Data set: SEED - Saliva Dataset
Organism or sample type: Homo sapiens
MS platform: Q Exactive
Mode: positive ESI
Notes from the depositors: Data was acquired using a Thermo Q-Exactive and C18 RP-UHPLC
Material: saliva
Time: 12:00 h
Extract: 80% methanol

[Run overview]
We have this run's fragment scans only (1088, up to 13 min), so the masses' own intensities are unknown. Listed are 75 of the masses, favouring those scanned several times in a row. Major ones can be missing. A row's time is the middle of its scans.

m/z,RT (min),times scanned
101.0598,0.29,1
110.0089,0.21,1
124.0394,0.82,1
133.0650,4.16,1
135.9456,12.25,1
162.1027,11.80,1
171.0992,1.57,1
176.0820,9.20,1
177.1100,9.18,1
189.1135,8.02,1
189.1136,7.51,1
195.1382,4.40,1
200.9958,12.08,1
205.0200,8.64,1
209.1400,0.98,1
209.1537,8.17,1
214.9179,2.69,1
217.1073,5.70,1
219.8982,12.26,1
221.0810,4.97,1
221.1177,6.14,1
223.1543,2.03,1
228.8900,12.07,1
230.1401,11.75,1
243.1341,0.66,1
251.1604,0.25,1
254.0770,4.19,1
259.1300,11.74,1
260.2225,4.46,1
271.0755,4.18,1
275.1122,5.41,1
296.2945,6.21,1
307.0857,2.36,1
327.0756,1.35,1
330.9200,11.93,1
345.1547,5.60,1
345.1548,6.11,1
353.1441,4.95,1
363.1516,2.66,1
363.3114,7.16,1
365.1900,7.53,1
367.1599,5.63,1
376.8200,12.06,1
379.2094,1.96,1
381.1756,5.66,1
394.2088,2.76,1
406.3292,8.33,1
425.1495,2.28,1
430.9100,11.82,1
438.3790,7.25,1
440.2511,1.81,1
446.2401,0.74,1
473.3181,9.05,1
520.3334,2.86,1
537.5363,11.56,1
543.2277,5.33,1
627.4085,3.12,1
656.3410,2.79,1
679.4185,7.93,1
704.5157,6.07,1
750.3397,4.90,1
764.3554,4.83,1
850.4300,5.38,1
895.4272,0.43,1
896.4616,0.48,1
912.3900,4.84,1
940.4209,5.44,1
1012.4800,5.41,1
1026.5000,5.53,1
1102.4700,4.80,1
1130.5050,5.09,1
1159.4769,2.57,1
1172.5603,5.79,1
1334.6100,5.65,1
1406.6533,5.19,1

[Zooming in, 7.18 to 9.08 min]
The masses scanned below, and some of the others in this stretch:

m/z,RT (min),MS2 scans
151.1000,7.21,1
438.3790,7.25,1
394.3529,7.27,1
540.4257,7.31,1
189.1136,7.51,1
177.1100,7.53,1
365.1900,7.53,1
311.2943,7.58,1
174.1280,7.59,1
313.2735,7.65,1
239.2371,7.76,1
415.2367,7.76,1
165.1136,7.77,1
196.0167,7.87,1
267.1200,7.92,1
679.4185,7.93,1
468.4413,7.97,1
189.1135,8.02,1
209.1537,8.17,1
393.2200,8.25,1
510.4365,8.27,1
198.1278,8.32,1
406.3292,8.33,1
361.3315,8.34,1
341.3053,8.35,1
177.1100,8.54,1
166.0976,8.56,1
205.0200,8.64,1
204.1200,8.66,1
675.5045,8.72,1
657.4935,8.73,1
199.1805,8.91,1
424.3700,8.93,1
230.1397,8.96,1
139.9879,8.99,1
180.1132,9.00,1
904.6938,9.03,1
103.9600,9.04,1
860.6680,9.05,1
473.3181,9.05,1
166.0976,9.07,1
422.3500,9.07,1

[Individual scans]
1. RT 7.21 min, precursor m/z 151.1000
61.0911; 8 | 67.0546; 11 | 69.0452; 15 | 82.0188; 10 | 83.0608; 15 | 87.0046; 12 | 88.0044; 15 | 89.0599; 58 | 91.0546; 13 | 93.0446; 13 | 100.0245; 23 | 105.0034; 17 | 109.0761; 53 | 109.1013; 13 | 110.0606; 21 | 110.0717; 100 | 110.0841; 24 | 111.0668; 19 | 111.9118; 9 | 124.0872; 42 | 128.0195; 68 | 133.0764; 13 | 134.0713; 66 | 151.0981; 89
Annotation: The ion is C7H11N4+.
Annotated peaks: 67.0546 = C5H7+ loss of C2H4N4; 69.0452 = C3H5N2+ loss of C4H6N2; 83.0608 = C4H7N2+ loss of C3H4N2; 93.0446 = C5H5N2+ loss of C2H6N2; 109.0761 = C6H9N2+ loss of CH2N2; 110.0717 = C5H8N3+ loss of C2H3N; 111.0668 = C4H7N4+ loss of C3H4; 124.0872 = C6H10N3+ loss of HCN; 134.0713 = C7H8N3+ loss of NH3; 151.0981 = C7H11N4+ precursor

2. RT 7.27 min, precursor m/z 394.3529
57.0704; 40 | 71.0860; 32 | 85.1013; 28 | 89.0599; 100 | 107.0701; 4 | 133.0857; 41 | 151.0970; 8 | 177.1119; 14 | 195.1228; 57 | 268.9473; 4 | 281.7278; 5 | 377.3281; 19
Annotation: Likely formula C21H44O5 ([M+NH4]+, ion C21H48NO5+). Class: Organooxygen compounds.
Annotated peaks: 57.0704 = C4H9+; 71.0860 = C5H11+; 85.1013 = C6H13+; 151.0970 = C6H15O4+; 195.1228 = C8H19O5+; 377.3281 = C21H45O5+ loss of NH3

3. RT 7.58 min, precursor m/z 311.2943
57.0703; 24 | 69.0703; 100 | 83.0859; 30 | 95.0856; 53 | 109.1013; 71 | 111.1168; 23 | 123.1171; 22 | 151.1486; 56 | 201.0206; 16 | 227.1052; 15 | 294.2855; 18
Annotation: The ion is C20H39O2+.
Annotated peaks: 57.0703 = C4H9+; 69.0703 = C5H9+; 83.0859 = C6H11+; 95.0856 = C7H11+; 109.1013 = C8H13+; 111.1168 = C8H15+; 123.1171 = C9H15+; 151.1486 = C11H19+

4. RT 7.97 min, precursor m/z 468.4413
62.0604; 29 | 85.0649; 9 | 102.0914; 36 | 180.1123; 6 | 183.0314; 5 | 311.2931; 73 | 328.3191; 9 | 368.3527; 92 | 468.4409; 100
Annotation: Tentatively CCCCCCCCCCCCCCCCCC(=O)OCCN1C(C)(C)CC(O)CC1(C)C or a related isomer (C29H57NO3, [M+H]+). Class: Fatty Acyls.
Annotated peaks: 62.0604 = C2H8NO+; 85.0649 = C5H9O+; 102.0914 = C5H12NO+; 368.3527 = C23H46NO2+; 468.4409 = C29H58NO3+ precursor

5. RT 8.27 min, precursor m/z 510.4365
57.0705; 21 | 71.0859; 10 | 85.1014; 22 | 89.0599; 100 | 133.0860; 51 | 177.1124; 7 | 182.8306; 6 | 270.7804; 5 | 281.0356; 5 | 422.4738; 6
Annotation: Tentatively CCCCCCCCCCCCCCCOCCOCCOCCOCCOCCOCCO or a related isomer (C27H56O7, [M+NH4]+). Class: Organooxygen compounds.
Annotated peaks: 57.0705 = C4H9+; 71.0859 = C5H11+; 85.1014 = C6H13+

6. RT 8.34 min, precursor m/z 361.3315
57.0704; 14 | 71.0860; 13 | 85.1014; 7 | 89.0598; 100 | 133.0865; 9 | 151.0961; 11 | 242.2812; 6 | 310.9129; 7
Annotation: Tentatively 2-[2-(2-pentadecoxyethoxy)ethoxy]ethanol, CCCCCCCCCCCCCCCOCCOCCOCCO or a related isomer (C21H44O4, [M+H]+). Class: Organooxygen compounds.
Annotated peaks: 57.0704 = C4H9+; 71.0860 = C5H11+; 85.1014 = C6H13+; 151.0961 = C6H15O4+

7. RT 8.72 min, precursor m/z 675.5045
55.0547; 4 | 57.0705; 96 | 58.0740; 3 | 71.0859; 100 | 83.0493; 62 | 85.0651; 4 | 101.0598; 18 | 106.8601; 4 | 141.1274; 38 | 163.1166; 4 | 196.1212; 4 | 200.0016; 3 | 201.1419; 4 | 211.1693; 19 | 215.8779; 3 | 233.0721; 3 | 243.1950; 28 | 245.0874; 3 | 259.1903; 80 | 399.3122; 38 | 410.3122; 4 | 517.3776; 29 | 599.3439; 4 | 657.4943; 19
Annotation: Tentative composition C37H71O10+.
Chance of each structure for C37H70O10 [M+H]+: CCCCCCCCCCC(=O)OCC(CO)(COCC(CO)(CO)COC(=O)CCCCCCCC)COC(=O)CCCCCC, p=0.34; CCCCCCCCC(=O)OCC(CO)(CO)COCC(CO)(COC(=O)CCCCCCCC)COC(=O)CCCCCCCC, p=0.09; other, p=0.57
Annotated peaks: 57.0705 = C4H9+; 71.0859 = C5H11+; 83.0493 = C5H7O+; 101.0598 = C5H9O2+; 141.1274 = C9H17O+; 211.1693 = C13H23O2+; 243.1950 = C14H27O3+; 259.1903 = C14H27O4+; 399.3122 = C23H43O5+; 657.4943 = C37H69O9+ loss of H2O

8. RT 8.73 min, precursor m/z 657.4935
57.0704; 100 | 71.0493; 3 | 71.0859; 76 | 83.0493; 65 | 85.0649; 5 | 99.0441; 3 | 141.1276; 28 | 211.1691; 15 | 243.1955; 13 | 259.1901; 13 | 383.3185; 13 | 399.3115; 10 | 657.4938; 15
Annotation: Tentative composition C37H69O9+. This ion alone may not settle the call.
Annotated peaks: 57.0704 = C4H9+; 71.0859 = C5H11+; 83.0493 = C5H7O+; 85.0649 = C5H9O+; 141.1276 = C9H17O+; 211.1691 = C13H23O2+; 243.1955 = C14H27O3+; 259.1901 = C14H27O4+; 399.3115 = C23H43O5+; 657.4938 = C37H69O9+ precursor

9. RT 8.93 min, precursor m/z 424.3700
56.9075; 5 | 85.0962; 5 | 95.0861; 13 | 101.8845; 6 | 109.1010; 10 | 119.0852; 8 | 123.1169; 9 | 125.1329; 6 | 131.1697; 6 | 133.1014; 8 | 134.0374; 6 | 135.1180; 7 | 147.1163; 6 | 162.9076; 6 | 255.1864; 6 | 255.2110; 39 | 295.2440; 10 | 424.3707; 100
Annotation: By mass alone: 147.1163 C11H15+, 133.1014 C10H13+, 125.1329 C9H17+, 123.1169 C9H15+, 119.0852 C9H11+, 109.1010 C8H13+, 95.0861 C7H11+. Candidate ion formulas, none certain: C28H46N3+, score 0.10. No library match.

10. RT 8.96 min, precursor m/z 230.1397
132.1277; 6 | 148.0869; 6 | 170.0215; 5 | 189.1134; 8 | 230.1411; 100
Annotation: Tentative composition C12H16N5+. A better scan would help confirm this.
Annotated peaks: 148.0869 = C8H10N3+ loss of C4H6N2; 189.1134 = C10H13N4+ loss of C2H3N; 230.1411 = C12H16N5+ precursor

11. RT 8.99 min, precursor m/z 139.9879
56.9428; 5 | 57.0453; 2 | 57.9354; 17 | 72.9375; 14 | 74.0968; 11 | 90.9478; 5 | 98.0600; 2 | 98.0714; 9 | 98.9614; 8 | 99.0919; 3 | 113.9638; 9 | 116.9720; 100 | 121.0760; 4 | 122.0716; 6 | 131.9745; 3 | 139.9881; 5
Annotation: Probably not a sample metabolite as such: nickel adduct ion, NiC4H6N2+.

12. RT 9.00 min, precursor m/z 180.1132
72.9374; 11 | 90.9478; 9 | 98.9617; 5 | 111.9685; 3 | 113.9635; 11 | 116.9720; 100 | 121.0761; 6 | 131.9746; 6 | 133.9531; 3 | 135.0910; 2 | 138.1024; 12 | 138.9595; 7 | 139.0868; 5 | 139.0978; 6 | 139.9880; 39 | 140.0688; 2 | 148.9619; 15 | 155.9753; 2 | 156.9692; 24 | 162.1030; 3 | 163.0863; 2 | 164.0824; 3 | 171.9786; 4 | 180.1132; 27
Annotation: Tentative composition C9H14N3O+. This ion alone may not settle the call. Much of the strong signal is not assigned to this ion.

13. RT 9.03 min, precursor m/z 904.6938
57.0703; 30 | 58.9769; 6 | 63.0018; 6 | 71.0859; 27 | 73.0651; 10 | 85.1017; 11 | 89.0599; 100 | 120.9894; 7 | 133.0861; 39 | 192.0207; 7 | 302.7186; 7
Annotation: Likely formula C46H94O15 ([M+NH4]+, ion C46H98NO15+). Class: Organooxygen compounds.
Chance of each structure for C46H94O15 [M+NH4]+: CCCCCCCCCCCCCCCCCCOCCOCCOCCOCCOCCOCCOCCOCCOCCOCCOCCOCCOCCOCCO, p=0.49; other, p=0.51
Annotated peaks: 57.0703 = C4H9+; 71.0859 = C5H11+; 73.0651 = C4H9O+; 85.1017 = C6H13+; 89.0599 = C4H9O2+; 133.0861 = C6H13O3+

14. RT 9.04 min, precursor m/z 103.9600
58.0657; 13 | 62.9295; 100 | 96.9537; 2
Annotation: Reads as inorganic or metal-containing ion.

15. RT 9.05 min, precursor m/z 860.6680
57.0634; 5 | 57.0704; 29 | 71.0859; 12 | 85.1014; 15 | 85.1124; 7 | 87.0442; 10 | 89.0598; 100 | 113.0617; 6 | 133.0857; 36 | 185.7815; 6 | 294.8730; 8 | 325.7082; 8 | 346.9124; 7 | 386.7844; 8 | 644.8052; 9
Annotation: Tentatively CCCCCCCCCCCCCCCCCCOCCOCCOCCOCCOCCOCCOCCOCCOCCOCCOCCOCCOCCO or a related isomer (C44H90O14, [M+NH4]+).
Annotated peaks: 57.0704 = C4H9+; 71.0859 = C5H11+; 85.1014 = C6H13+; 87.0442 = C4H7O2+; 89.0598 = C4H9O2+; 133.0857 = C6H13O3+

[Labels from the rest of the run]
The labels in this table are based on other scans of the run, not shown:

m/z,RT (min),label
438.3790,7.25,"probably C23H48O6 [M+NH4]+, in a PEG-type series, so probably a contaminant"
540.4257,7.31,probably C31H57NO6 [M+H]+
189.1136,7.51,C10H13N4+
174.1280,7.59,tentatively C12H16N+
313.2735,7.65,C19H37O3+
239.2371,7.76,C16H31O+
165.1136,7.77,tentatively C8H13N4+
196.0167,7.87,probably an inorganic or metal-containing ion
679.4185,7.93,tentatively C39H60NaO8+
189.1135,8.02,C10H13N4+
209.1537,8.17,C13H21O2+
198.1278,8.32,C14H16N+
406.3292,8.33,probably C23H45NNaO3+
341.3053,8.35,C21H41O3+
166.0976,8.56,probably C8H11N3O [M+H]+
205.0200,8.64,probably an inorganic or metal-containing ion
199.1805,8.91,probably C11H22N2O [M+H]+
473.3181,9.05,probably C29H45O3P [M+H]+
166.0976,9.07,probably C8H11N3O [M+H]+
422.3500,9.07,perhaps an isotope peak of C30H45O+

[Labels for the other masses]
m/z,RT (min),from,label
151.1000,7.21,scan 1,C7H11N4+
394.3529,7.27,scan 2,"probably C21H44O5 [M+NH4]+, in a PEG-type series, so probably a contaminant"
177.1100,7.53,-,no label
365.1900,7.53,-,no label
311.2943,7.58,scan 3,C20H39O2+
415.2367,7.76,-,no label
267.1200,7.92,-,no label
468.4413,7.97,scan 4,"tentatively CCCCCCCCCCCCCCCCCC(=O)OCCN1C(C)(C)CC(O)CC1(C)C or an isomer, C29H57NO3 [M+H]+, usually a lab contaminant"
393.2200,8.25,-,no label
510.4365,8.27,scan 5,"tentatively CCCCCCCCCCCCCCCOCCOCCOCCOCCOCCOCCO or an isomer, C27H56O7 [M+NH4]+, usually a lab contaminant"
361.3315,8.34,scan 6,"tentatively 2-[2-(2-pentadecoxyethoxy)ethoxy]ethanol or an isomer, C21H44O4 [M+H]+, usually a lab contaminant"
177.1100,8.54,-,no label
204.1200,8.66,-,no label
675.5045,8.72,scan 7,tentatively C37H71O10+
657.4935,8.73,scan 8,tentatively C37H69O9+
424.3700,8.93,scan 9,no label
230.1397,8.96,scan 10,tentatively C12H16N5+
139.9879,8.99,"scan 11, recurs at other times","probably a nickel adduct ion (perhaps background, or a peak's tail)"
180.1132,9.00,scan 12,tentatively C9H14N3O+ (the spectrum may be mixed)
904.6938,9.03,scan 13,probably C46H94O15 [M+NH4]+
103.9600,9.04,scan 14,probably an inorganic or metal-containing ion
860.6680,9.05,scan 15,"tentatively CCCCCCCCCCCCCCCCCCOCCOCCOCCOCCOCCOCCOCCOCCOCCOCCOCCOCCOCCO or an isomer, C44H90O14 [M+NH4]+, usually a lab contaminant"